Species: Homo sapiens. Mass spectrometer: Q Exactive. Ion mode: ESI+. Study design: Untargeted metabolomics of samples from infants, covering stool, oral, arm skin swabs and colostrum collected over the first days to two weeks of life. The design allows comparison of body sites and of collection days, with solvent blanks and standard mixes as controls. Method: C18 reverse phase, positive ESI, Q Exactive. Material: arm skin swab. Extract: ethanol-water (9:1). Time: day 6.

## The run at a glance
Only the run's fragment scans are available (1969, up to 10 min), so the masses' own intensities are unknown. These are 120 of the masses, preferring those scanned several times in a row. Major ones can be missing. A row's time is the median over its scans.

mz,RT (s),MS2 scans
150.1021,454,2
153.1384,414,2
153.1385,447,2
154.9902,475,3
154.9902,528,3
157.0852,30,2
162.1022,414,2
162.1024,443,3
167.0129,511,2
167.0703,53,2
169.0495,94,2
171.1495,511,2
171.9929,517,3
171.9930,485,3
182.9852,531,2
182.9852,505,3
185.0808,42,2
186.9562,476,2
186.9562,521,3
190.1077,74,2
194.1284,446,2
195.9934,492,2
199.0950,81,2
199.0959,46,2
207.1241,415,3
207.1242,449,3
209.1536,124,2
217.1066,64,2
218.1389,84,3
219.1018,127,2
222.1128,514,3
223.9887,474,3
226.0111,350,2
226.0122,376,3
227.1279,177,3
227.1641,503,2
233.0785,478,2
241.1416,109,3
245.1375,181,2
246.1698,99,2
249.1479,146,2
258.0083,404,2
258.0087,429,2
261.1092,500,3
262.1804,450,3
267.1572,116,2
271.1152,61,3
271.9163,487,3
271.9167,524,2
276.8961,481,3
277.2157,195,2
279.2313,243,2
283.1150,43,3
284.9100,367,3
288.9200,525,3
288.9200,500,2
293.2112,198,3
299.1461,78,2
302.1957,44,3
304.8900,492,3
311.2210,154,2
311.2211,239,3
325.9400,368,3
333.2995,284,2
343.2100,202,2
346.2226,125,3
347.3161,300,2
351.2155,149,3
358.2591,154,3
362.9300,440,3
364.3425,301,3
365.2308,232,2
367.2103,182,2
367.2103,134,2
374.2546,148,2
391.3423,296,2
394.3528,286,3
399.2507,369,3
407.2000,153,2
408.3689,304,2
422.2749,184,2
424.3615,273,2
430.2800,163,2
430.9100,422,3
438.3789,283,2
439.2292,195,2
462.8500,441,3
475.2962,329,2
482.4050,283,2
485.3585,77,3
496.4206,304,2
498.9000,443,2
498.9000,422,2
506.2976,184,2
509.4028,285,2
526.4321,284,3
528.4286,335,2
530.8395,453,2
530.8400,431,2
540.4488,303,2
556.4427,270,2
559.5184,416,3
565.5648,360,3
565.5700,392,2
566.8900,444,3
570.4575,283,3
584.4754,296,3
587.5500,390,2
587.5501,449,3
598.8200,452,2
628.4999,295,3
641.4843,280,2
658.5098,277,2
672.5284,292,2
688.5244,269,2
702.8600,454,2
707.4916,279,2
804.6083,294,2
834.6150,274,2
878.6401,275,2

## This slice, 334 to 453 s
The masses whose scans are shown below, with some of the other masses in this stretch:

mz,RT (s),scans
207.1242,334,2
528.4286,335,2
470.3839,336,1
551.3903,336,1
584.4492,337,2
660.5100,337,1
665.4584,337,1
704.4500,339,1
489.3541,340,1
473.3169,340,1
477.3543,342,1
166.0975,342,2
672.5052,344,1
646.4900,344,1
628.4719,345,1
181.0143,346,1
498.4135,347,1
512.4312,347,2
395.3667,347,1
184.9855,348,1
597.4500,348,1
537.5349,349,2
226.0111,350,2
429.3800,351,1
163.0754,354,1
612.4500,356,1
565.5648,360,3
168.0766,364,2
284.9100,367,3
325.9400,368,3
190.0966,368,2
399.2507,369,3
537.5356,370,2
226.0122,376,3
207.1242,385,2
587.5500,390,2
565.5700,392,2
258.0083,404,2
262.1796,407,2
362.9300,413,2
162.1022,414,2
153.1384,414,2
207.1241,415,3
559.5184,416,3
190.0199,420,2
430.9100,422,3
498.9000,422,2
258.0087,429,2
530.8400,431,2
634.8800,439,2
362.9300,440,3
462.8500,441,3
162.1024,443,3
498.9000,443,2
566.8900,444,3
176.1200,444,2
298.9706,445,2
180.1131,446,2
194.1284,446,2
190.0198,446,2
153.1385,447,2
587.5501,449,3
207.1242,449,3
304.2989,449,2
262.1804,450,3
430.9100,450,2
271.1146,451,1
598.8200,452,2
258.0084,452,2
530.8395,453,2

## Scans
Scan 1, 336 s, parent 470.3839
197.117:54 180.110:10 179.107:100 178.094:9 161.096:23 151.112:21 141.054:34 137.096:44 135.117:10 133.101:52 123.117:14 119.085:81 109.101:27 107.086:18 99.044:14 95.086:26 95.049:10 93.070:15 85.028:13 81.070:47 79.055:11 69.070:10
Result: Likely formula C27H48O5 ([M+NH4]+, ion C27H52NO5+).
Assigned peaks: 69.070: C5H9+ | 79.055: C6H7+ | 81.070: C6H9+ | 85.028: C4H5O2+ | 93.070: C7H9+ | 95.049: C6H7O+ | 95.086: C7H11+ | 99.044: C5H7O2+ | 107.086: C8H11+ | 109.101: C8H13+ | 119.085: C9H11+ | 123.117: C9H15+ | 133.101: C10H13+ | 135.117: C10H15+ | 137.096: C9H13O+ | 141.054: C7H9O3+ | 151.112: C10H15O+ | 161.096: C11H13O+ | 179.107: C11H15O2+ | 197.117: C11H17O3+

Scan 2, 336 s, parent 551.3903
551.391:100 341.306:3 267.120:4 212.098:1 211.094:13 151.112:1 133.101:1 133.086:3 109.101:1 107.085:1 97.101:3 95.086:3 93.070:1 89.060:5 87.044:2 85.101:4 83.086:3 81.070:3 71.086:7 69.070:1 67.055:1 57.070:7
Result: Ion formula probably C30H56NaO7+.
Assigned peaks: 57.070: C4H9+ | 67.055: C5H7+ | 69.070: C5H9+ | 71.086: C5H11+ | 81.070: C6H9+ | 83.086: C6H11+ | 85.101: C6H13+ | 87.044: C4H7O2+ | 93.070: C7H9+ | 95.086: C7H11+ | 97.101: C7H13+ | 107.085: C8H11+ | 109.101: C8H13+ | 133.101: C10H13+ | 151.112: C10H15O+ | 211.094: C9H16NaO4+ | 267.120: C12H20NaO5+ | 341.306: C21H41O3+ | 551.391: C30H56NaO7+ (precursor)

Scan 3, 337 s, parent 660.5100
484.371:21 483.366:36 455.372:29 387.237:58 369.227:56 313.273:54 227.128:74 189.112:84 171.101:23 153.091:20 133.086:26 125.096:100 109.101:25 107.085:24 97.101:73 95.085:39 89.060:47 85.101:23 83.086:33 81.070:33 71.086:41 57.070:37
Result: Fragments with one fitting formula: 109.101 C8H13+, 107.085 C8H11+, 97.101 C7H13+, 95.085 C7H11+, 89.060 C4H9O2+, 85.101 C6H13+, 83.086 C6H11+, 81.070 C6H9+, 71.086 C5H11+, 57.070 C4H9+. Often a marker: 89.060 (polyethylene glycol unit); isomers are possible.

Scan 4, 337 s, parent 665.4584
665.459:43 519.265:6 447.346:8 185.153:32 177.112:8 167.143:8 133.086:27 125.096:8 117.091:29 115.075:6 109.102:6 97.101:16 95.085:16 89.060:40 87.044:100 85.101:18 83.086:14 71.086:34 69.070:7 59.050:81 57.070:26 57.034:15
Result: Ion formula probably C36H66NaO9+.
Assigned peaks: 57.034: C3H5O+ | 57.070: C4H9+ | 59.050: C3H7O+ | 69.070: C5H9+ | 71.086: C5H11+ | 83.086: C6H11+ | 85.101: C6H13+ | 87.044: C4H7O2+ | 95.085: C7H11+ | 97.101: C7H13+ | 109.102: C8H13+ | 115.075: C6H11O2+ | 117.091: C6H13O2+ | 125.096: C8H13O+ | 167.143: C11H19O+ | 185.153: C11H21O2+ | 665.459: C36H66NaO9+ (precursor)

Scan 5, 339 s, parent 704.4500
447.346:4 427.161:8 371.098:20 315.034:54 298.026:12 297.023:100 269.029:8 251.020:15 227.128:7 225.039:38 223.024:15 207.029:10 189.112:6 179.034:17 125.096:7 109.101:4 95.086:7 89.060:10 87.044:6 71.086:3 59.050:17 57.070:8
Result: Candidate ion formulas, none certain: C36H67NO10P+, score 0.55. If C36H67NO10P+: fragment formulas: 251.020 C11H7O7+, 227.128 C12H19O4+, 225.039 C10H9O6+, 223.024 C10H7O6+, 207.029 C10H7O5+, 189.112 C9H17O4+, 179.034 C9H7O4+, 125.096 C8H13O+, 95.086 C7H11+, 87.044 C4H7O2+, 59.050 C3H7O+, 57.070 C4H9+.

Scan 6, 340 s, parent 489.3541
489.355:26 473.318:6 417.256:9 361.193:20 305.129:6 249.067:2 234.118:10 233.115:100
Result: Likely formula C28H50O5 ([M+Na]+, ion C28H50NaO5+).
Assigned peaks: 233.115: C12H18NaO3+ | 489.355: C28H50NaO5+ (precursor)

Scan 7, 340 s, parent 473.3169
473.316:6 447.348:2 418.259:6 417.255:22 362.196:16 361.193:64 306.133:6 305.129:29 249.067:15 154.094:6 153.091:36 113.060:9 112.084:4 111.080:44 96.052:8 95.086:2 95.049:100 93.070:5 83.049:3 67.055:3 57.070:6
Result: The ion is C29H46O3P+. A better scan would help confirm this.

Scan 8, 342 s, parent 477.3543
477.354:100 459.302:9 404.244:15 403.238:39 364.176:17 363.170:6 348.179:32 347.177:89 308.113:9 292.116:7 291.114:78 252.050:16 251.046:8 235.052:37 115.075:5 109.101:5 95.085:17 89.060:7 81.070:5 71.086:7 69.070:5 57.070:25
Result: Ion formula probably C27H50NaO5+. A better scan would help confirm this. Much of the strong signal is not assigned to this ion.

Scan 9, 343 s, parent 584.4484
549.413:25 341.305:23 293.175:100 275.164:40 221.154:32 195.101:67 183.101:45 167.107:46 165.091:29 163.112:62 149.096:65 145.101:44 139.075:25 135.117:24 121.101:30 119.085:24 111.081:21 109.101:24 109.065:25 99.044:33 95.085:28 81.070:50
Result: Ion formula probably C33H62NO7+.
Assigned peaks: 81.070: C6H9+ | 95.085: C7H11+ | 99.044: C5H7O2+ | 109.065: C7H9O+ | 109.101: C8H13+ | 111.081: C7H11O+ | 119.085: C9H11+ | 121.101: C9H13+ | 135.117: C10H15+ | 139.075: C8H11O2+ | 145.101: C11H13+ | 149.096: C10H13O+ | 163.112: C11H15O+ | 165.091: C10H13O2+ | 167.107: C10H15O2+ | 183.101: C10H15O3+ | 195.101: C11H15O3+ | 221.154: C14H21O2+ | 275.164: C17H23O3+ | 293.175: C17H25O4+ | 341.305: C21H41O3+ | 549.413: C33H57O6+ (H2O + NH3 lost)

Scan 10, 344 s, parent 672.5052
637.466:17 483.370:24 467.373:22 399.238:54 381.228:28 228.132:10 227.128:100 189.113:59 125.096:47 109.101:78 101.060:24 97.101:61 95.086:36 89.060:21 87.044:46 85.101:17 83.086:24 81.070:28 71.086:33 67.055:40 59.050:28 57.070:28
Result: Ion formula probably C37H70NO9+.
Assigned peaks: 57.070: C4H9+ | 59.050: C3H7O+ | 67.055: C5H7+ | 71.086: C5H11+ | 81.070: C6H9+ | 83.086: C6H11+ | 85.101: C6H13+ | 87.044: C4H7O2+ | 95.086: C7H11+ | 97.101: C7H13+ | 101.060: C5H9O2+ | 109.101: C8H13+ | 125.096: C8H13O+ | 189.113: C9H17O4+ | 227.128: C12H19O4+ | 399.238: C21H35O7+ | 467.373: C28H51O5+ | 483.370: C28H51O6+ | 637.466: C37H65O8+ (H2O + NH3 lost)

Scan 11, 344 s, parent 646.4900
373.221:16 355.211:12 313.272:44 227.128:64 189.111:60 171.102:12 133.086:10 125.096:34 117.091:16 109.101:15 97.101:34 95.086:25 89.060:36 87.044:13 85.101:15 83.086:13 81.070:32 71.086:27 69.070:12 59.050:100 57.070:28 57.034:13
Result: Candidate ion formulas, none certain: C35H68NO9+, score 0.68. If C35H68NO9+: assigned ions: 373.221 C19H33O7+, 355.211 C19H31O6+, 313.272 C19H37O3+, 227.128 C12H19O4+, 189.111 C9H17O4+, 171.102 C9H15O3+, 125.096 C8H13O+, 117.091 C6H13O2+, 109.101 C8H13+, 97.101 C7H13+, 95.086 C7H11+, 87.044 C4H7O2+, 85.101 C6H13+, 83.086 C6H11+, 81.070 C6H9+, 71.086 C5H11+, 69.070 C5H9+, 59.050 C3H7O+, 57.070 C4H9+, 57.034 C3H5O+.

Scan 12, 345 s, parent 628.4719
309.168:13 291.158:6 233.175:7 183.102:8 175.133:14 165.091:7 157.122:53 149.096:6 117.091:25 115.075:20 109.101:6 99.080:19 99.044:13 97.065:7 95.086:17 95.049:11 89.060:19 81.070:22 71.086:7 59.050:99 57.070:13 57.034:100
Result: Candidate ion formulas, none certain: C34H66N3O5S+, score 0.17. Fragments with one fitting formula: 157.122 C9H17O2+, 149.096 C10H13O+, 109.101 C8H13+, 99.044 C5H7O2+, 95.086 C7H11+, 95.049 C6H7O+, 89.060 C4H9O2+, 81.070 C6H9+, 71.086 C5H11+, 59.050 C3H7O+, 57.070 C4H9+, 57.034 C3H5O+. Often a marker: 89.060 (polyethylene glycol unit); isomers are possible.

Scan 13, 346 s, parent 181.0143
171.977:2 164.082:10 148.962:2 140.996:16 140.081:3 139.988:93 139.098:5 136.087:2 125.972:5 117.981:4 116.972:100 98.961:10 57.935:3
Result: Probably not a sample metabolite as such: nickel adduct ion, NiC6H9N3+.

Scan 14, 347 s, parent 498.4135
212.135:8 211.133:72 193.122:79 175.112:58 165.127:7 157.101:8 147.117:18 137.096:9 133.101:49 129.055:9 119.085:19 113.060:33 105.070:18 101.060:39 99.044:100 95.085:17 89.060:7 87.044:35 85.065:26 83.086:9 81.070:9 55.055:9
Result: Ion formula probably C29H56NO5+. This ion alone may not settle the call.
Assigned peaks: 55.055: C4H7+ | 81.070: C6H9+ | 83.086: C6H11+ | 85.065: C5H9O+ | 87.044: C4H7O2+ | 95.085: C7H11+ | 99.044: C5H7O2+ | 101.060: C5H9O2+ | 105.070: C8H9+ | 113.060: C6H9O2+ | 119.085: C9H11+ | 129.055: C6H9O3+ | 133.101: C10H13+ | 137.096: C9H13O+ | 147.117: C11H15+ | 157.101: C12H13+ | 165.127: C11H17O+ | 175.112: C12H15O+ | 193.122: C12H17O2+ | 211.133: C12H19O3+

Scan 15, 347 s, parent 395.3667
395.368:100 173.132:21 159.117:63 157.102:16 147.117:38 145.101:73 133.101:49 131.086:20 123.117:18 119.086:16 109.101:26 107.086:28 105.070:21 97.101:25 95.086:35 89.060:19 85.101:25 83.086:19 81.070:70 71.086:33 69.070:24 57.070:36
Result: Likely formula C29H50O2 ([M+H-2H2O]+, ion C29H47+). Likely class: Steroids and steroid derivatives.
Assigned peaks: 57.070: C4H9+ | 69.070: C5H9+ | 71.086: C5H11+ | 81.070: C6H9+ | 83.086: C6H11+ | 85.101: C6H13+ | 95.086: C7H11+ | 97.101: C7H13+ | 105.070: C8H9+ | 107.086: C8H11+ | 109.101: C8H13+ | 119.086: C9H11+ | 123.117: C9H15+ | 131.086: C10H11+ | 133.101: C10H13+ | 145.101: C11H13+ | 147.117: C11H15+ | 157.102: C12H13+ | 159.117: C12H15+ | 173.132: C13H17+ | 395.368: C29H47+ (precursor)

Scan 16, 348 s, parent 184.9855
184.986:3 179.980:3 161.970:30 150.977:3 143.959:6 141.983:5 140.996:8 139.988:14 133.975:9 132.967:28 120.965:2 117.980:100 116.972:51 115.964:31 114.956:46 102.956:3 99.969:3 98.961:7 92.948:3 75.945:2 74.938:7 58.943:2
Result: Likely inorganic or metal-containing ion.

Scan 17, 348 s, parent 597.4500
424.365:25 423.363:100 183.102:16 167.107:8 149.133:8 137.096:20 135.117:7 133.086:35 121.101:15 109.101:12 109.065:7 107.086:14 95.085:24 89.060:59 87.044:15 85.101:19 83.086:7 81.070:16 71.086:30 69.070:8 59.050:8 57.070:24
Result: Fragments with one fitting formula: 149.133 C11H17+, 135.117 C10H15+, 133.086 C6H13O3+, 121.101 C9H13+, 109.101 C8H13+, 107.086 C8H11+, 95.085 C7H11+, 89.060 C4H9O2+, 87.044 C4H7O2+, 85.101 C6H13+, 83.086 C6H11+, 81.070 C6H9+, 71.086 C5H11+, 69.070 C5H9+, 59.050 C3H7O+, 57.070 C4H9+. Often a marker: 133.086 (polyethylene glycol unit), 89.060 (polyethylene glycol unit); isomers are possible.

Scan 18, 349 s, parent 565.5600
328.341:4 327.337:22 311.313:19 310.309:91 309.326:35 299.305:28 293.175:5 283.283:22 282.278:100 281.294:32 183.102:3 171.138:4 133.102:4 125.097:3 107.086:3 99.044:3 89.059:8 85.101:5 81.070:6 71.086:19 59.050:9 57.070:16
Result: Fragments with one fitting formula: 89.059 C4H9O2+, 85.101 C6H13+, 81.070 C6H9+, 71.086 C5H11+, 59.050 C3H7O+, 57.070 C4H9+.

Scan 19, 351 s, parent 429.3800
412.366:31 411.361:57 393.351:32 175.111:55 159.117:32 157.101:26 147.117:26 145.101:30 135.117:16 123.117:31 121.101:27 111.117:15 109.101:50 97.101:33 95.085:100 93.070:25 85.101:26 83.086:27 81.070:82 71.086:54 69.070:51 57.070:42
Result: Fragments with one fitting formula: 159.117 C12H15+, 157.101 C12H13+, 147.117 C11H15+, 145.101 C11H13+, 135.117 C10H15+, 123.117 C9H15+, 121.101 C9H13+, 111.117 C8H15+, 109.101 C8H13+, 97.101 C7H13+, 95.085 C7H11+, 93.070 C7H9+, 85.101 C6H13+, 83.086 C6H11+, 81.070 C6H9+, 71.086 C5H11+, 69.070 C5H9+, 57.070 C4H9+.

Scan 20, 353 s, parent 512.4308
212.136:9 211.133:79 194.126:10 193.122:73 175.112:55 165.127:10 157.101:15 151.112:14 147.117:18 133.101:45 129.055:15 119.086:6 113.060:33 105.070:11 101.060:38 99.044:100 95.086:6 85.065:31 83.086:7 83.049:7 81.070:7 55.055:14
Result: Likely formula C30H54O5 ([M+NH4]+, ion C30H58NO5+).
Assigned peaks: 55.055: C4H7+ | 81.070: C6H9+ | 83.049: C5H7O+ | 83.086: C6H11+ | 85.065: C5H9O+ | 95.086: C7H11+ | 99.044: C5H7O2+ | 101.060: C5H9O2+ | 105.070: C8H9+ | 113.060: C6H9O2+ | 119.086: C9H11+ | 129.055: C6H9O3+ | 133.101: C10H13+ | 147.117: C11H15+ | 151.112: C10H15O+ | 157.101: C12H13+ | 165.127: C11H17O+ | 175.112: C12H15O+ | 193.122: C12H17O2+ | 211.133: C12H19O3+

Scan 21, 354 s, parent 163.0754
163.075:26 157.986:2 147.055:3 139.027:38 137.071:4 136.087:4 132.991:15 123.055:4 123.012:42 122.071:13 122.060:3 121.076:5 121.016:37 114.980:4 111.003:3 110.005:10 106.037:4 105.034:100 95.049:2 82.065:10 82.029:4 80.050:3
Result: The ion is C10H11O2+.

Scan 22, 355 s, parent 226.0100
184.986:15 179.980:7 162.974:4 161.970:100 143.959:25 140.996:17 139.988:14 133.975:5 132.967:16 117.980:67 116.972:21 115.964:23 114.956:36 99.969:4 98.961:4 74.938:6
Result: Likely inorganic or metal-containing ion.

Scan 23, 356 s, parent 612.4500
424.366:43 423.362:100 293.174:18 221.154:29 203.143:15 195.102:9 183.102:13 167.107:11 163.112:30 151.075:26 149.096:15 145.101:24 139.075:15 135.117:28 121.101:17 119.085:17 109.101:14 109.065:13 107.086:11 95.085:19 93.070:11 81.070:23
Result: Fragments with one fitting formula: 145.101 C11H13+, 135.117 C10H15+, 121.101 C9H13+, 119.085 C9H11+, 109.101 C8H13+, 107.086 C8H11+, 95.085 C7H11+, 93.070 C7H9+, 81.070 C6H9+.

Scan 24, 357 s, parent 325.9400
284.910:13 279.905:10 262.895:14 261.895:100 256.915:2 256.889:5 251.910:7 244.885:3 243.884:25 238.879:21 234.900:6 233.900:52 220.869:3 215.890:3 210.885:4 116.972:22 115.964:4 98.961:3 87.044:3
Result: Likely inorganic or metal-containing ion.

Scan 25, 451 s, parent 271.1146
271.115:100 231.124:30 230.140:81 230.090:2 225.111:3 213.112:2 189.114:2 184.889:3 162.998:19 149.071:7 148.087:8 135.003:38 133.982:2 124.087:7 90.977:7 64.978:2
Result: Fragments with one fitting formula: 148.087 C8H10N3+, 124.087 C6H10N3+.

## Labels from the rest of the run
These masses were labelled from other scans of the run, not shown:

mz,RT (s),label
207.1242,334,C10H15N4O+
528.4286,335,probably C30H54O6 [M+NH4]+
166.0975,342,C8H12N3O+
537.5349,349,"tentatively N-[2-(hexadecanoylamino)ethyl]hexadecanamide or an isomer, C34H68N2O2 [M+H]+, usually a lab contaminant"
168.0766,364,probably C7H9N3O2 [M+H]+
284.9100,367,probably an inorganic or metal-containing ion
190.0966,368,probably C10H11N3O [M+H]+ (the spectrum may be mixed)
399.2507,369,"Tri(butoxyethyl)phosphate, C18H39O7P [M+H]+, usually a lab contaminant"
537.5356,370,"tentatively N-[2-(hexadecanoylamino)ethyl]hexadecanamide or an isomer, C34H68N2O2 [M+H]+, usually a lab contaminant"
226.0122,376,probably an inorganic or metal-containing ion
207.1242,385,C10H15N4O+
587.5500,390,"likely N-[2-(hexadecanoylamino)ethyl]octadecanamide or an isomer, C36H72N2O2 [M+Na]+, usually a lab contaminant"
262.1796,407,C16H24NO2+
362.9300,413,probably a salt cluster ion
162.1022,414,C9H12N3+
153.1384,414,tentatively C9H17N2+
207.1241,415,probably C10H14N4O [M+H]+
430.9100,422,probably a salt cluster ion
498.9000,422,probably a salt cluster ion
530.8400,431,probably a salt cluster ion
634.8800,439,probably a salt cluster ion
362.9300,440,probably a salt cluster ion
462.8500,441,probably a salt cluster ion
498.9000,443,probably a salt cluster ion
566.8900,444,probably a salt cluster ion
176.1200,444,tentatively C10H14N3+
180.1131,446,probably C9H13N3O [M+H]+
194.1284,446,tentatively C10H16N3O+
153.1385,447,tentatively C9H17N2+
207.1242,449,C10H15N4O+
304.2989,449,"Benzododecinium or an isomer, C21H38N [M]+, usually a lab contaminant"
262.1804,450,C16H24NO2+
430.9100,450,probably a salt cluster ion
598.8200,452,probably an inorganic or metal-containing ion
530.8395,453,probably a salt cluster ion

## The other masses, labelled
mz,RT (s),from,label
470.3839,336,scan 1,probably C27H48O5 [M+NH4]+
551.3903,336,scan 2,tentatively C30H56NaO7+
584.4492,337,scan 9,tentatively C33H62NO7+
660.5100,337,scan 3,unknown
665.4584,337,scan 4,tentatively C36H66NaO9+
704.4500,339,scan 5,unknown
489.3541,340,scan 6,probably C28H50O5 [M+Na]+
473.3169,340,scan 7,probably C29H46O3P+
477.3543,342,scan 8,tentatively C27H50NaO5+ (the spectrum may be mixed)
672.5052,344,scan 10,tentatively C37H70NO9+
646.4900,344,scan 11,unknown
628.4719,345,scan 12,unknown
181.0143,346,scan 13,probably a nickel adduct ion
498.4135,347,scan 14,tentatively C29H56NO5+
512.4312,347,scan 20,probably C30H54O5 [M+NH4]+
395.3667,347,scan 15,probably C29H50O2 [M+H-2H2O]+
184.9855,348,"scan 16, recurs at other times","probably an inorganic or metal-containing ion (perhaps background, or a peak's tail)"
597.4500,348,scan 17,unknown
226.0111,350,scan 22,probably an inorganic or metal-containing ion
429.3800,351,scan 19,unknown
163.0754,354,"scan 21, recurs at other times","probably C10H11O2+ (perhaps background, or a peak's tail)"
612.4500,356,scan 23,unknown
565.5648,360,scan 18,unknown
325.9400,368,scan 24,probably an inorganic or metal-containing ion
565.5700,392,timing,"probably [M+H]+ of the molecule that gives 587.5500 (likely N-[2-(hexadecanoylamino)ethyl]octadecanamide or an isomer), usually a lab contaminant"
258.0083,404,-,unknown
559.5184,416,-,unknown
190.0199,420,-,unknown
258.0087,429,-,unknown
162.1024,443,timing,probably [M+H-H2O]+ of the molecule that gives 180.1131 (C9H13N3O)
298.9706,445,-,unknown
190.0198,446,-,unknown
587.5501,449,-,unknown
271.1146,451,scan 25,unknown
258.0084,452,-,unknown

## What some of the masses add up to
- At 390 s, 2 masses probably come from one molecule, likely N-[2-(hexadecanoylamino)ethyl]octadecanamide or an isomer (C36H72N2O2), usually a lab contaminant: 587.5500 [M+Na]+ and 565.5700 [M+H]+.
- At 446 s, 2 masses probably come from one molecule, C9H13N3O: 180.1131 [M+H]+ and 162.1024 [M+H-H2O]+.